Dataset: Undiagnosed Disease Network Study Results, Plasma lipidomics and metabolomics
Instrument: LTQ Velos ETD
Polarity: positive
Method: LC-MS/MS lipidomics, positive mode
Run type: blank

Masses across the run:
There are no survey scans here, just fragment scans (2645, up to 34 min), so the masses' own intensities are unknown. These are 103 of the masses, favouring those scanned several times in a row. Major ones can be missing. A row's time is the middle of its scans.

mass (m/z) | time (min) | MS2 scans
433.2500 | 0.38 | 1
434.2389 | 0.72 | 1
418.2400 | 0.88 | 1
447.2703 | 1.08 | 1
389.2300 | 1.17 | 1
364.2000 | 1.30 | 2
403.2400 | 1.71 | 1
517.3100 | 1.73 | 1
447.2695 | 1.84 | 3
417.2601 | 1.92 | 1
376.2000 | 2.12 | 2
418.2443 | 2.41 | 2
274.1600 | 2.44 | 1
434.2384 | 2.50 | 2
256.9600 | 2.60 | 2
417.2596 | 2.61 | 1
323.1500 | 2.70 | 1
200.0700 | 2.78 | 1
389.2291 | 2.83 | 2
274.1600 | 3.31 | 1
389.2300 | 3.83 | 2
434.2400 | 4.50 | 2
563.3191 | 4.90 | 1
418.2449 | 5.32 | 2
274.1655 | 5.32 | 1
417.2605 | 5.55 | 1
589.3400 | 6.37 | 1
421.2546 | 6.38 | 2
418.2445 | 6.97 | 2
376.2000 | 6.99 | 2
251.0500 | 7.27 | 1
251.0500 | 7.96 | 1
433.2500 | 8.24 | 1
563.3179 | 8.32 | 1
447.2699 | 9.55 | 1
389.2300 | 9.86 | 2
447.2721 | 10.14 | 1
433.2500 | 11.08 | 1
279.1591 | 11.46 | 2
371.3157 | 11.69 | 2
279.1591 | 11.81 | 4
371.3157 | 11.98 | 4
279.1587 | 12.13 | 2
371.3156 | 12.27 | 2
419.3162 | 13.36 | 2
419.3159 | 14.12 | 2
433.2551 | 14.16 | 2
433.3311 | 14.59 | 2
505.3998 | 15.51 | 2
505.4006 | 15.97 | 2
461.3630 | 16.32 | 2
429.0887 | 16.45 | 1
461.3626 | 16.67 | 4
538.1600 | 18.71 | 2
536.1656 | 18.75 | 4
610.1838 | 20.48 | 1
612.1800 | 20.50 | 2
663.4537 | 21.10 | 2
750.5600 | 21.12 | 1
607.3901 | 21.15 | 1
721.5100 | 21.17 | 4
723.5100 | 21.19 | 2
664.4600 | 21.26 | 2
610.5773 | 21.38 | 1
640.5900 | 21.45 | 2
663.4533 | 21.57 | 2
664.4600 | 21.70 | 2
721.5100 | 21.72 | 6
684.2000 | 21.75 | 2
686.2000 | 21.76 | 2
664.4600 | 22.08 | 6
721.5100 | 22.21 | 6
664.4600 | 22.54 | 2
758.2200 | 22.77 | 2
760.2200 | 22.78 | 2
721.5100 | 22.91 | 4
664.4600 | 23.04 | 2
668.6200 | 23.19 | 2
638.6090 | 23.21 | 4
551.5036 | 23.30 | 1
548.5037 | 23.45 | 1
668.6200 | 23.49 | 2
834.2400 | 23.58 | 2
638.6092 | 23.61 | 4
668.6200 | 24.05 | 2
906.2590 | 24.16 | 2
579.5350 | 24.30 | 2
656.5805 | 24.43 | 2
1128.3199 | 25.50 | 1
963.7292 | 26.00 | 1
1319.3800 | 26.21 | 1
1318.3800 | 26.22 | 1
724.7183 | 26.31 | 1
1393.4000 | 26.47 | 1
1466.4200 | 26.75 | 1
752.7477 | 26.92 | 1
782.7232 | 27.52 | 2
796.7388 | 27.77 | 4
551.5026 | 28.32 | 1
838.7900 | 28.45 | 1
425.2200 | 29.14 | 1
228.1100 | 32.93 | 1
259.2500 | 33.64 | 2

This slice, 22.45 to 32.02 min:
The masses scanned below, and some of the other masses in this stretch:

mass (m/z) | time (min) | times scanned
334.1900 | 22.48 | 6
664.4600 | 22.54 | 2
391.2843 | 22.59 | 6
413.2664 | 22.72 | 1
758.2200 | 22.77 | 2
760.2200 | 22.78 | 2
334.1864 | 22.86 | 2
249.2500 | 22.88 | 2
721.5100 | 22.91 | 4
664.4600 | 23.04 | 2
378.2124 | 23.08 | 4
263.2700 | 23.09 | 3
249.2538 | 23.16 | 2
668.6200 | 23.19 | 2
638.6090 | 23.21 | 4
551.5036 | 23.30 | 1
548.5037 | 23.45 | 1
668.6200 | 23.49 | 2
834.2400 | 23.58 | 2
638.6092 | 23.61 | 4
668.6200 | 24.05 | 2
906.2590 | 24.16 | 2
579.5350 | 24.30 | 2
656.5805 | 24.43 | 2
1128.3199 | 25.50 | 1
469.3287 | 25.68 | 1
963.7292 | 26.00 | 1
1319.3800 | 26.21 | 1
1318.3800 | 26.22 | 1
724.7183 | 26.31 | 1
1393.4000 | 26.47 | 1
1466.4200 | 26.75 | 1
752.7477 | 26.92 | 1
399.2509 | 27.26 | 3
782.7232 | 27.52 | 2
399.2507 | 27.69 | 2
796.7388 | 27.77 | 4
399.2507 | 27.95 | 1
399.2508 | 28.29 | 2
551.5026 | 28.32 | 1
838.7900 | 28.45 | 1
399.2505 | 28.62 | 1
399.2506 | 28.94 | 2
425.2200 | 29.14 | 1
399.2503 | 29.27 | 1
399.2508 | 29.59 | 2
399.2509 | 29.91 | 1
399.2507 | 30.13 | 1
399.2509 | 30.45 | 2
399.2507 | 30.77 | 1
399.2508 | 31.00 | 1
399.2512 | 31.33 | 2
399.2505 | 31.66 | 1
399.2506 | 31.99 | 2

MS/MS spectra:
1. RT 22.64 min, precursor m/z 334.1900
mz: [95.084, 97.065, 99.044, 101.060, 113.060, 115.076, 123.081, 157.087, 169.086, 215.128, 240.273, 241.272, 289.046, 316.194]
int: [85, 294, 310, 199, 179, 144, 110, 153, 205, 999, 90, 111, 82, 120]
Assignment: Fragments with one fitting formula: 169.086 C9H13O3+, 123.081 C8H11O+, 115.076 C6H11O2+, 113.060 C6H9O2+, 101.060 C5H9O2+, 99.044 C5H7O2+, 97.065 C6H9O+.

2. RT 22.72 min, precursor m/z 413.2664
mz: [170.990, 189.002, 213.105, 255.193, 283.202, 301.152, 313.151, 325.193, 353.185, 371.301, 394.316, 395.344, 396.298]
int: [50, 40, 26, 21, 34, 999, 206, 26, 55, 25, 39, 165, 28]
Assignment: Best ion formula, uncertain: C24H38NaO4+. A better scan would help confirm this.

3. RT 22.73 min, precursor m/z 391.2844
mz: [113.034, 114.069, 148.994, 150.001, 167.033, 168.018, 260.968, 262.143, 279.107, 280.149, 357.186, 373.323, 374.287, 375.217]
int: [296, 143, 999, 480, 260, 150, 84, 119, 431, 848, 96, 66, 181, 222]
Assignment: Best ion formula, uncertain: C24H39O4+. A better scan would help confirm this. Much of the strong signal is not assigned to this ion.

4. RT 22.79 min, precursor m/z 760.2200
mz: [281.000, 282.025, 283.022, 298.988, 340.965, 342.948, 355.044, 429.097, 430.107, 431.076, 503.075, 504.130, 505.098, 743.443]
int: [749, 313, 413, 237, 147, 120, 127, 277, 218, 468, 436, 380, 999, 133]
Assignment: Likely siloxane background ion. A better scan would help confirm this. Estimated probability 0.93.

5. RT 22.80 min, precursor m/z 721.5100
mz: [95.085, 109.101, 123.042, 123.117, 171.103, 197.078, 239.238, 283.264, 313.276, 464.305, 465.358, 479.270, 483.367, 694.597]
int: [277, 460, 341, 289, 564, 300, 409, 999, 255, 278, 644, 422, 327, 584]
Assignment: Fragments with one fitting formula: 123.117 C9H15+, 109.101 C8H13+, 95.085 C7H11+.

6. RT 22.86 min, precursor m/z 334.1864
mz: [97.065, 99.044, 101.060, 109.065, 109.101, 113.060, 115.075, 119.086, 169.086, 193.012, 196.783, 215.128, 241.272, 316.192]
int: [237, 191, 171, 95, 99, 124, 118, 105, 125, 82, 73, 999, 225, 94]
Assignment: Fragments with one fitting formula: 113.060 C6H9O2+, 109.101 C8H13+, 109.065 C7H9O+, 101.060 C5H9O2+, 99.044 C5H7O2+, 97.065 C6H9O+. Formula candidates: C15H28NO7+ 0.49.

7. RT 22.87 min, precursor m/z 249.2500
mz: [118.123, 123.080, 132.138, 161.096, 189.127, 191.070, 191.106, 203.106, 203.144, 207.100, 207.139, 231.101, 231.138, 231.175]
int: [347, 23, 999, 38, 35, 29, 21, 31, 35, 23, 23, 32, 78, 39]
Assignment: No annotation.

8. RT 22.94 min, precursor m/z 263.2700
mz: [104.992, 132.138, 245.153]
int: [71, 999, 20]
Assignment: Best ion formula, uncertain: C14H35N2O2+. Estimated probability 0.74.
Peak assignments: 132.138 C7H18NO+

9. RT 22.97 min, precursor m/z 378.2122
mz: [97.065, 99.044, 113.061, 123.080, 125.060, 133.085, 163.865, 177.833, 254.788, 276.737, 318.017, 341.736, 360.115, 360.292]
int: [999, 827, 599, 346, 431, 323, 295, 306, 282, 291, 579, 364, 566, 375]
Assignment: Best ion formula, uncertain: C17H32NO8+.

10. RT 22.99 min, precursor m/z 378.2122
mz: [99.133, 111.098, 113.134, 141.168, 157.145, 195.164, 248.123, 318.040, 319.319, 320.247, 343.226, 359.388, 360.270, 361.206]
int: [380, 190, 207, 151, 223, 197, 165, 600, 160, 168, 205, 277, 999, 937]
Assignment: Fragments with one fitting formula: 157.145 C7H17N4+.

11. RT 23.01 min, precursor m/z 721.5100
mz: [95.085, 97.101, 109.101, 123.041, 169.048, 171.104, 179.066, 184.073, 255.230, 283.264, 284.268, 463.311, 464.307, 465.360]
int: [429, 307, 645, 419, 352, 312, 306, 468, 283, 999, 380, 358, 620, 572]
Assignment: Fragments with one fitting formula: 109.101 C8H13+, 97.101 C7H13+, 95.085 C7H11+.

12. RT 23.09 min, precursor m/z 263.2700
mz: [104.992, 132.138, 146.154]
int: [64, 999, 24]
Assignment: Best ion formula, uncertain: C14H35N2O2+. Estimated probability 0.74.
Peak assignments: 132.138 C7H18NO+

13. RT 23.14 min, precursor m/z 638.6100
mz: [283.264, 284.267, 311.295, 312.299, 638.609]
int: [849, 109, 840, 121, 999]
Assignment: Best ion formula, uncertain: C40H80NO4+. Estimated probability 0.85.
Peak assignments: 283.264 C18H35O2+; 311.295 C20H39O2+; 638.609 C40H80NO4+ (precursor)

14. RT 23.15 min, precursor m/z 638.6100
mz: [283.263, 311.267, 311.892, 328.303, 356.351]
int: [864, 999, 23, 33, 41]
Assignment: Best ion formula, uncertain: C40H80NO4+. A better scan would help confirm this. Much of the strong signal is not assigned to this ion.

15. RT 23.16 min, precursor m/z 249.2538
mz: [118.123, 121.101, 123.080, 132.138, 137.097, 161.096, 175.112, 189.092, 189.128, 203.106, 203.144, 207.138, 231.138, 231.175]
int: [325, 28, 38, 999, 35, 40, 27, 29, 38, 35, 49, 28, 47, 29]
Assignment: Fragments with one fitting formula: 132.138 C7H18NO+, 118.123 C6H16NO+.

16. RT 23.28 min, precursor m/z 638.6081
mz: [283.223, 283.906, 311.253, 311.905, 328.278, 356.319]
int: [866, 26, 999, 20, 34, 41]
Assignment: Composition C40H80NO4+; not identified further. A better scan would help confirm this. Much of the strong signal is not assigned to this ion.

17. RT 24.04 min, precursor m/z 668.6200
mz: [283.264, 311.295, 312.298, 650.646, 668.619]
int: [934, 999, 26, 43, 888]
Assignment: Best ion formula, uncertain: C41H82NO5+.
Peak assignments: 283.264 C18H35O2+; 311.295 C20H39O2+; 668.619 C41H82NO5+ (precursor)

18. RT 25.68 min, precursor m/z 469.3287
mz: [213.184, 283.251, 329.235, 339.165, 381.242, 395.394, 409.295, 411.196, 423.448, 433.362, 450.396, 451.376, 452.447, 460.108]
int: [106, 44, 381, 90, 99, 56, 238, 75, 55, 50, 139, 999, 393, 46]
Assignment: Best ion formula, uncertain: C28H46NaO4+. Another ion of the same compound would help confirm this.

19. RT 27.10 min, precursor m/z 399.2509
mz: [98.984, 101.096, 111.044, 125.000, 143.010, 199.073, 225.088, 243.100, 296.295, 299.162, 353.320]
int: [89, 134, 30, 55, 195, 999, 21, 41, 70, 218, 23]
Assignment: Level 3: C18H39O7P | [M+H]+ | Tri(butoxyethyl)phosphate or isomer | CCCCOCCOP(=O)(OCCOCCCC)OCCOCCCC.
Peak assignments: 98.984 H4O4P+; 101.096 C6H13O+; 125.000 C2H6O4P+; 143.010 C2H8O5P+; 199.073 C6H16O5P+; 225.088 C8H18O5P+; 243.100 C8H20O6P+; 299.162 C12H28O6P+

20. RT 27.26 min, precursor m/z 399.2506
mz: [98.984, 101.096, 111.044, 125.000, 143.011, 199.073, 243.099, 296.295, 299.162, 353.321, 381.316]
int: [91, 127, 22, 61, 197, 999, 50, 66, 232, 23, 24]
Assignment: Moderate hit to Tri(butoxyethyl)phosphate, CCCCOCCOP(=O)(OCCOCCCC)OCCOCCCC; C18H39O7P as [M+H]+. The formula is firmer than the structure.
Peak assignments: 98.984 H4O4P+; 101.096 C6H13O+; 125.000 C2H6O4P+; 143.011 C2H8O5P+; 199.073 C6H16O5P+; 243.099 C8H20O6P+; 299.162 C12H28O6P+

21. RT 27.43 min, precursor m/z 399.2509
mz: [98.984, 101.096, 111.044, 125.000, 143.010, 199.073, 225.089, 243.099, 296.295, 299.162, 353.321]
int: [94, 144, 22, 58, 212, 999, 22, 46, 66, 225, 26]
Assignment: [M+H]+ of C18H39O7P. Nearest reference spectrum Tri(butoxyethyl)phosphate, C(CC)COCCOP(=O)(OCCOCCCC)OCCOCCCC; the fit is partial, so an isomer is as likely.
Peak assignments: 98.984 H4O4P+; 101.096 C6H13O+; 125.000 C2H6O4P+; 143.010 C2H8O5P+; 199.073 C6H16O5P+; 225.089 C8H18O5P+; 243.099 C8H20O6P+; 299.162 C12H28O6P+

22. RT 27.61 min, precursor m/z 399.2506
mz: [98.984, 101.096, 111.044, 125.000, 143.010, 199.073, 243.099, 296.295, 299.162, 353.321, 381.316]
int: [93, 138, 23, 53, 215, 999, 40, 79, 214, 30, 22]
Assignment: Tentative: Tri(butoxyethyl)phosphate (C18H39O7P, [M+H]+), CCCCOCCOP(=O)(OCCOCCCC)OCCOCCCC, or a close isomer.
Peak assignments: 98.984 H4O4P+; 101.096 C6H13O+; 125.000 C2H6O4P+; 143.010 C2H8O5P+; 199.073 C6H16O5P+; 243.099 C8H20O6P+; 299.162 C12H28O6P+

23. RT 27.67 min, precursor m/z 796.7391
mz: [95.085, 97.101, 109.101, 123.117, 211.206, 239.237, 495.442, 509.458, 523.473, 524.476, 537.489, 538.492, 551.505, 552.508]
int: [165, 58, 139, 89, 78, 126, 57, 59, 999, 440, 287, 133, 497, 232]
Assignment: Lipid: TG 46:0 (C49H94O6, [M+NH4]+).
Peak assignments: 95.085 C7H11+; 97.101 C7H13+; 109.101 C8H13+; 123.117 C9H15+; 211.206 C14H27O+; 239.237 C16H31O+; 495.442 C31H59O4+; 509.458 C32H61O4+; 523.473 C33H63O4+; 537.489 C34H65O4+; 551.505 C35H67O4+

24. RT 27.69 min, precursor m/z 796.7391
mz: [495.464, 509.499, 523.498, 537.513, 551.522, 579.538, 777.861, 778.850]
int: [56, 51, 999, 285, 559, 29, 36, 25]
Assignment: Composition C49H98NO6+; not identified further. Estimated probability 0.92.

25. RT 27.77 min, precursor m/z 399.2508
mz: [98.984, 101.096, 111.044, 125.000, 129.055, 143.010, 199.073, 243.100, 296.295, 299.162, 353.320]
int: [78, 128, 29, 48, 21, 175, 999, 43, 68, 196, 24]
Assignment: [M+H]+ of C18H39O7P. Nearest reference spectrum Tri(butoxyethyl)phosphate, CCCCOCCOP(=O)(OCCOCCCC)OCCOCCCC; the fit is partial, so an isomer is as likely.
Peak assignments: 98.984 H4O4P+; 101.096 C6H13O+; 125.000 C2H6O4P+; 143.010 C2H8O5P+; 199.073 C6H16O5P+; 243.100 C8H20O6P+; 299.162 C12H28O6P+

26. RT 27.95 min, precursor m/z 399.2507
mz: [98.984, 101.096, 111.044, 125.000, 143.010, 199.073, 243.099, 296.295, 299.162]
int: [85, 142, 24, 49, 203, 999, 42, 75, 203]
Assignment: Level 3: C18H39O7P | [M+H]+ | Tri(butoxyethyl)phosphate or isomer | CCCCOCCOP(=O)(OCCOCCCC)OCCOCCCC.
Peak assignments: 98.984 H4O4P+; 101.096 C6H13O+; 125.000 C2H6O4P+; 143.010 C2H8O5P+; 199.073 C6H16O5P+; 243.099 C8H20O6P+; 299.162 C12H28O6P+

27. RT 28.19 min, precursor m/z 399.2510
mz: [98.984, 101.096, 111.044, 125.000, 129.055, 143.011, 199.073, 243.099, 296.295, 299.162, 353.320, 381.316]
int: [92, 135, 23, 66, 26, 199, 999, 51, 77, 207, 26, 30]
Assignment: C18H39O7P, [M+H]+: Tri(butoxyethyl)phosphate or an isomer (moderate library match). CCCCOCCOP(=O)(OCCOCCCC)OCCOCCCC.
Peak assignments: 98.984 H4O4P+; 101.096 C6H13O+; 125.000 C2H6O4P+; 143.011 C2H8O5P+; 199.073 C6H16O5P+; 243.099 C8H20O6P+; 299.162 C12H28O6P+

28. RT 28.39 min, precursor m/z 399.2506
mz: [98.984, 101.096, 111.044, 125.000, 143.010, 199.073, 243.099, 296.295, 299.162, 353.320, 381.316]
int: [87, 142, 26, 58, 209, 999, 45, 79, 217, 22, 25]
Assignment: [M+H]+ of C18H39O7P. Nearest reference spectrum Tri(butoxyethyl)phosphate, CCCCOCCOP(=O)(OCCOCCCC)OCCOCCCC; the fit is partial, so an isomer is as likely.
Peak assignments: 98.984 H4O4P+; 101.096 C6H13O+; 125.000 C2H6O4P+; 143.010 C2H8O5P+; 199.073 C6H16O5P+; 243.099 C8H20O6P+; 299.162 C12H28O6P+

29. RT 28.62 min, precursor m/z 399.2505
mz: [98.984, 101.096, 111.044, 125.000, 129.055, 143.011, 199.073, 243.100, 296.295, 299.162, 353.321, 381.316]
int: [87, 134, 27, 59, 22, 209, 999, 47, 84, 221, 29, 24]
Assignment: C18H39O7P, [M+H]+: Tri(butoxyethyl)phosphate or an isomer (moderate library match). CCCCOCCOP(=O)(OCCOCCCC)OCCOCCCC.
Peak assignments: 98.984 H4O4P+; 101.096 C6H13O+; 125.000 C2H6O4P+; 143.011 C2H8O5P+; 199.073 C6H16O5P+; 243.100 C8H20O6P+; 299.162 C12H28O6P+

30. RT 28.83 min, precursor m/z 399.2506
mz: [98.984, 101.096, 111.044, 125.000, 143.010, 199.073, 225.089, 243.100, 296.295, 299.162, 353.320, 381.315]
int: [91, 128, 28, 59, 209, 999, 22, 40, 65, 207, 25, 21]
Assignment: Level 3: C18H39O7P | [M+H]+ | Tri(butoxyethyl)phosphate or isomer | CCCCOCCOP(=O)(OCCOCCCC)OCCOCCCC.
Peak assignments: 98.984 H4O4P+; 101.096 C6H13O+; 125.000 C2H6O4P+; 143.010 C2H8O5P+; 199.073 C6H16O5P+; 225.089 C8H18O5P+; 243.100 C8H20O6P+; 299.162 C12H28O6P+

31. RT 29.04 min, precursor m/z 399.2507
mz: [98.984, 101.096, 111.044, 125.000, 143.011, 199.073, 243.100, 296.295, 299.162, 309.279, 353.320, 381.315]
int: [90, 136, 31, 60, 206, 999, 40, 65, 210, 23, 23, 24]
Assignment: Tentative: Tri(butoxyethyl)phosphate (C18H39O7P, [M+H]+), C(C)CCOCCOP(=O)(OCCOCCCC)OCCOCCCC, or a close isomer.
Peak assignments: 98.984 H4O4P+; 101.096 C6H13O+; 125.000 C2H6O4P+; 143.011 C2H8O5P+; 199.073 C6H16O5P+; 243.100 C8H20O6P+; 299.162 C12H28O6P+

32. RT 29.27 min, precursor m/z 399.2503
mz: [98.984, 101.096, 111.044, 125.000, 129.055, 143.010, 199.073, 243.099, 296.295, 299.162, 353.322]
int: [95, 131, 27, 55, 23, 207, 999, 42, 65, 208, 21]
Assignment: Formula C18H39O7P, ion [M+H]+. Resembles Tri(butoxyethyl)phosphate (CCCCOCCOP(=O)(OCCOCCCC)OCCOCCCC) but not peak for peak; possibly an isomer.
Peak assignments: 98.984 H4O4P+; 101.096 C6H13O+; 125.000 C2H6O4P+; 143.010 C2H8O5P+; 199.073 C6H16O5P+; 243.099 C8H20O6P+; 299.162 C12H28O6P+

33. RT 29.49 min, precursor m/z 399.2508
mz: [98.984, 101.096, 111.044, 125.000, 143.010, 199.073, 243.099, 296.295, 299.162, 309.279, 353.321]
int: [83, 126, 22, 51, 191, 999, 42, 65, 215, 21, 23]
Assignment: C18H39O7P, [M+H]+: Tri(butoxyethyl)phosphate or an isomer (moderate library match). CCCCOCCOP(=O)(OCCOCCCC)OCCOCCCC.
Peak assignments: 98.984 H4O4P+; 101.096 C6H13O+; 125.000 C2H6O4P+; 143.010 C2H8O5P+; 199.073 C6H16O5P+; 243.099 C8H20O6P+; 299.162 C12H28O6P+

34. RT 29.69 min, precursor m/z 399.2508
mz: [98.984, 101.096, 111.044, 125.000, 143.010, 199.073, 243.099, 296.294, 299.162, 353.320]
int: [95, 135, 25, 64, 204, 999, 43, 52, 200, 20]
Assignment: Formula C18H39O7P, ion [M+H]+. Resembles Tri(butoxyethyl)phosphate (CCCCOCCOP(=O)(OCCOCCCC)OCCOCCCC) but not peak for peak; possibly an isomer.
Peak assignments: 125.000 C2H6O4P+; 143.010 C2H8O5P+; 199.073 C6H16O5P+; 243.099 C8H20O6P+; 299.162 C12H28O6P+

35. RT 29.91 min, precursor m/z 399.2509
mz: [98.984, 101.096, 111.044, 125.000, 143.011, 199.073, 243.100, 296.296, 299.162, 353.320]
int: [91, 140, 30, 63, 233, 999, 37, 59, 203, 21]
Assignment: Tentative: Tri(butoxyethyl)phosphate (C18H39O7P, [M+H]+), CCCCOCCOP(=O)(OCCOCCCC)OCCOCCCC, or a close isomer.
Peak assignments: 125.000 C2H6O4P+; 143.011 C2H8O5P+; 199.073 C6H16O5P+; 243.100 C8H20O6P+; 299.162 C12H28O6P+

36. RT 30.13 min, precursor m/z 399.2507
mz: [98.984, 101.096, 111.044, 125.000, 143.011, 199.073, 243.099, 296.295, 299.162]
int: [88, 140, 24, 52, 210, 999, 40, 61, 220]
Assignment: Formula C18H39O7P, ion [M+H]+. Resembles Tri(butoxyethyl)phosphate (O(CCOCCCC)P(=O)(OCCOCCCC)OCCOCCCC) but not peak for peak; possibly an isomer.
Peak assignments: 98.984 H4O4P+; 101.096 C6H13O+; 125.000 C2H6O4P+; 143.011 C2H8O5P+; 199.073 C6H16O5P+; 243.099 C8H20O6P+; 299.162 C12H28O6P+

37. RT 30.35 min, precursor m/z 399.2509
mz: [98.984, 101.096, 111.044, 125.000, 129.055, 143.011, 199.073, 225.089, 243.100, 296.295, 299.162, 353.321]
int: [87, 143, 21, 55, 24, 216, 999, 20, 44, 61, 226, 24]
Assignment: Formula C18H39O7P, ion [M+H]+. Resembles Tri(butoxyethyl)phosphate (CCCCOCCOP(=O)(OCCOCCCC)OCCOCCCC) but not peak for peak; possibly an isomer.
Peak assignments: 98.984 H4O4P+; 101.096 C6H13O+; 125.000 C2H6O4P+; 143.011 C2H8O5P+; 199.073 C6H16O5P+; 225.089 C8H18O5P+; 243.100 C8H20O6P+; 299.162 C12H28O6P+

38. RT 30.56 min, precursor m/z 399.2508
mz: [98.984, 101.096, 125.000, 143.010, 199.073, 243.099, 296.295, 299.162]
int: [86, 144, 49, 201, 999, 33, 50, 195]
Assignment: Tentative: Tri(butoxyethyl)phosphate (C18H39O7P, [M+H]+), CCCCOCCOP(=O)(OCCOCCCC)OCCOCCCC, or a close isomer.
Peak assignments: 98.984 H4O4P+; 101.096 C6H13O+; 125.000 C2H6O4P+; 143.010 C2H8O5P+; 199.073 C6H16O5P+; 243.099 C8H20O6P+; 299.162 C12H28O6P+

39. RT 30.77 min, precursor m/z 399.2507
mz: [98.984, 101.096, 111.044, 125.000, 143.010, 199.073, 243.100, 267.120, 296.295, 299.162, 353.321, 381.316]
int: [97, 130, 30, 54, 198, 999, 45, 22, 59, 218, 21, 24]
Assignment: Level 3: C18H39O7P | [M+H]+ | Tri(butoxyethyl)phosphate or isomer | C(CC)COCCOP(=O)(OCCOCCCC)OCCOCCCC.
Peak assignments: 98.984 H4O4P+; 101.096 C6H13O+; 125.000 C2H6O4P+; 143.010 C2H8O5P+; 199.073 C6H16O5P+; 243.100 C8H20O6P+; 299.162 C12H28O6P+

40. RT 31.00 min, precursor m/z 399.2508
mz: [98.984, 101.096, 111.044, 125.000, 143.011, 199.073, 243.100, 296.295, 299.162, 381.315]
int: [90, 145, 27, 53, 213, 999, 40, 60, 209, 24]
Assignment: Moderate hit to Tri(butoxyethyl)phosphate, C(CCC)OCCOP(=O)(OCCOCCCC)OCCOCCCC; C18H39O7P as [M+H]+. The formula is firmer than the structure.
Peak assignments: 98.984 H4O4P+; 101.096 C6H13O+; 125.000 C2H6O4P+; 143.011 C2H8O5P+; 199.073 C6H16O5P+; 243.100 C8H20O6P+; 299.162 C12H28O6P+

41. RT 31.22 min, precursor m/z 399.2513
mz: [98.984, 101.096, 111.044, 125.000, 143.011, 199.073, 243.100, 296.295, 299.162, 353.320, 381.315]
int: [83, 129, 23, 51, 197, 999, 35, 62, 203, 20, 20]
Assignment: C18H39O7P, [M+H]+: Tri(butoxyethyl)phosphate or an isomer (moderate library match). O(CCCC)CCOP(=O)(OCCOCCCC)OCCOCCCC.
Peak assignments: 98.984 H4O4P+; 101.096 C6H13O+; 125.000 C2H6O4P+; 143.011 C2H8O5P+; 199.073 C6H16O5P+; 243.100 C8H20O6P+; 299.162 C12H28O6P+

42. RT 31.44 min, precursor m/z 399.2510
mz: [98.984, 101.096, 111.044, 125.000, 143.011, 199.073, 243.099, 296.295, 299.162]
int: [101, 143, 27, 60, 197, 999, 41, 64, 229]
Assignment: Tentative: Tri(butoxyethyl)phosphate (C18H39O7P, [M+H]+), CCCCOCCOP(=O)(OCCOCCCC)OCCOCCCC, or a close isomer.
Peak assignments: 98.984 H4O4P+; 101.096 C6H13O+; 125.000 C2H6O4P+; 143.011 C2H8O5P+; 199.073 C6H16O5P+; 243.099 C8H20O6P+; 299.162 C12H28O6P+

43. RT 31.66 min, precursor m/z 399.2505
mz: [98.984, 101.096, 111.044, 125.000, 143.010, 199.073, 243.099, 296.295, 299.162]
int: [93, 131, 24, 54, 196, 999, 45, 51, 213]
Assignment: Tentative: Tri(butoxyethyl)phosphate (C18H39O7P, [M+H]+), CCCCOCCOP(=O)(OCCOCCCC)OCCOCCCC, or a close isomer.
Peak assignments: 98.984 H4O4P+; 101.096 C6H13O+; 125.000 C2H6O4P+; 143.010 C2H8O5P+; 199.073 C6H16O5P+; 243.099 C8H20O6P+; 299.162 C12H28O6P+

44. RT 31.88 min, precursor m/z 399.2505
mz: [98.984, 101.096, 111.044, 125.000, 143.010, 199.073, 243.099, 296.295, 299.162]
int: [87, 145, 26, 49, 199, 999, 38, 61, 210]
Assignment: [M+H]+ of C18H39O7P. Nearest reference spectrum Tri(butoxyethyl)phosphate, C(C)CCOCCOP(=O)(OCCOCCCC)OCCOCCCC; the fit is partial, so an isomer is as likely.
Peak assignments: 98.984 H4O4P+; 101.096 C6H13O+; 125.000 C2H6O4P+; 143.010 C2H8O5P+; 199.073 C6H16O5P+; 243.099 C8H20O6P+; 299.162 C12H28O6P+

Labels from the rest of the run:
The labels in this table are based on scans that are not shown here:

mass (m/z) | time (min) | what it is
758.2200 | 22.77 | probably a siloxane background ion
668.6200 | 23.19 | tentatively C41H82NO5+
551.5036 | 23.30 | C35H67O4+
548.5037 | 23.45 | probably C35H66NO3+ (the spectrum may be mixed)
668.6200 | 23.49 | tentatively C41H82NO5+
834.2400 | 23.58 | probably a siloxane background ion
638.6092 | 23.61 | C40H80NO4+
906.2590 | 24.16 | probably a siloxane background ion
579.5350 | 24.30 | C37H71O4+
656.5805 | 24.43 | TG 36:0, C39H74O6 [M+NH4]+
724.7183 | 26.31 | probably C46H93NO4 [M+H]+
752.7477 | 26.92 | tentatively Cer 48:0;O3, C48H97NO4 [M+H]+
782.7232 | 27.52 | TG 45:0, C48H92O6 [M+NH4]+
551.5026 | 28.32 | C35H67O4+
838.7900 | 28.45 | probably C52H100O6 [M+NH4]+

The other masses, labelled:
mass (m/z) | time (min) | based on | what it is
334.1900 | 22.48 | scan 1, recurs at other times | no label (perhaps background, or a peak's tail)
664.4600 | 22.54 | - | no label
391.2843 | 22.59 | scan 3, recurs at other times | tentatively C24H39O4+ (the spectrum may be mixed) (perhaps background, or a peak's tail)
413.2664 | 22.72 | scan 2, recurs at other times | tentatively C24H38NaO4+ (perhaps background, or a peak's tail)
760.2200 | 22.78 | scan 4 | probably a siloxane background ion
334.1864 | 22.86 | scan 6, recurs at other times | no label (perhaps background, or a peak's tail)
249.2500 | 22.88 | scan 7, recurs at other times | no label (perhaps background, or a peak's tail)
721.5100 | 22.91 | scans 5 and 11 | no label
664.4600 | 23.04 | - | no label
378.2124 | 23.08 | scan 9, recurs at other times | tentatively C17H32NO8+ (perhaps background, or a peak's tail)
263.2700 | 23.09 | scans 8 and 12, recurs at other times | tentatively C14H35N2O2+ (perhaps background, or a peak's tail)
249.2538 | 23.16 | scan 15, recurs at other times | no label (perhaps background, or a peak's tail)
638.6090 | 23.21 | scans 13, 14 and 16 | tentatively C40H80NO4+
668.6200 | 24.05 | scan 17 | tentatively C41H82NO5+
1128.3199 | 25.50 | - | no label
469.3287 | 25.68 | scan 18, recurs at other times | tentatively C28H46NaO4+ (perhaps background, or a peak's tail)
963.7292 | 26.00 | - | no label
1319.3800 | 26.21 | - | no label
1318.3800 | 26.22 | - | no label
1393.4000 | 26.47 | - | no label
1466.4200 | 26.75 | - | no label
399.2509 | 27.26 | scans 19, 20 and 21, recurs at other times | tentatively Tri(butoxyethyl)phosphate or an isomer, C18H39O7P [M+H]+, usually a lab contaminant (perhaps background, or a peak's tail)
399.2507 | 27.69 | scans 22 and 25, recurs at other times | tentatively Tri(butoxyethyl)phosphate or an isomer, C18H39O7P [M+H]+, usually a lab contaminant (perhaps background, or a peak's tail)
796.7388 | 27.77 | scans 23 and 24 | TG 46:0, C49H94O6 [M+NH4]+
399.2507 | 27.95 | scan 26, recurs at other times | tentatively Tri(butoxyethyl)phosphate or an isomer, C18H39O7P [M+H]+, usually a lab contaminant (perhaps background, or a peak's tail)
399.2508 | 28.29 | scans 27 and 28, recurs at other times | tentatively Tri(butoxyethyl)phosphate or an isomer, C18H39O7P [M+H]+, usually a lab contaminant (perhaps background, or a peak's tail)
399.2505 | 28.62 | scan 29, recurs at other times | tentatively Tri(butoxyethyl)phosphate or an isomer, C18H39O7P [M+H]+, usually a lab contaminant (perhaps background, or a peak's tail)
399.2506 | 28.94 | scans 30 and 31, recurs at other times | tentatively Tri(butoxyethyl)phosphate or an isomer, C18H39O7P [M+H]+, usually a lab contaminant (perhaps background, or a peak's tail)
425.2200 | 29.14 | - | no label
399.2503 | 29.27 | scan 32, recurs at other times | tentatively Tri(butoxyethyl)phosphate or an isomer, C18H39O7P [M+H]+, usually a lab contaminant (perhaps background, or a peak's tail)
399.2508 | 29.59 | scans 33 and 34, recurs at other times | tentatively Tri(butoxyethyl)phosphate or an isomer, C18H39O7P [M+H]+, usually a lab contaminant (perhaps background, or a peak's tail)
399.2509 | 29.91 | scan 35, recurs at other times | tentatively Tri(butoxyethyl)phosphate or an isomer, C18H39O7P [M+H]+, usually a lab contaminant (perhaps background, or a peak's tail)
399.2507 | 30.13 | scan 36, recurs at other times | tentatively Tri(butoxyethyl)phosphate or an isomer, C18H39O7P [M+H]+, usually a lab contaminant (perhaps background, or a peak's tail)
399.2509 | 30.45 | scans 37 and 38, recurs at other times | tentatively Tri(butoxyethyl)phosphate or an isomer, C18H39O7P [M+H]+, usually a lab contaminant (perhaps background, or a peak's tail)
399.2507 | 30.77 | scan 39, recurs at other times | tentatively Tri(butoxyethyl)phosphate or an isomer, C18H39O7P [M+H]+, usually a lab contaminant (perhaps background, or a peak's tail)
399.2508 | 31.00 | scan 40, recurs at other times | tentatively Tri(butoxyethyl)phosphate or an isomer, C18H39O7P [M+H]+, usually a lab contaminant (perhaps background, or a peak's tail)
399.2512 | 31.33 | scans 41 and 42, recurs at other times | tentatively Tri(butoxyethyl)phosphate or an isomer, C18H39O7P [M+H]+, usually a lab contaminant (perhaps background, or a peak's tail)
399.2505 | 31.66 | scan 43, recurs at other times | tentatively Tri(butoxyethyl)phosphate or an isomer, C18H39O7P [M+H]+, usually a lab contaminant (perhaps background, or a peak's tail)
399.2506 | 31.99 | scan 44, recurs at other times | tentatively Tri(butoxyethyl)phosphate or an isomer, C18H39O7P [M+H]+, usually a lab contaminant (perhaps background, or a peak's tail)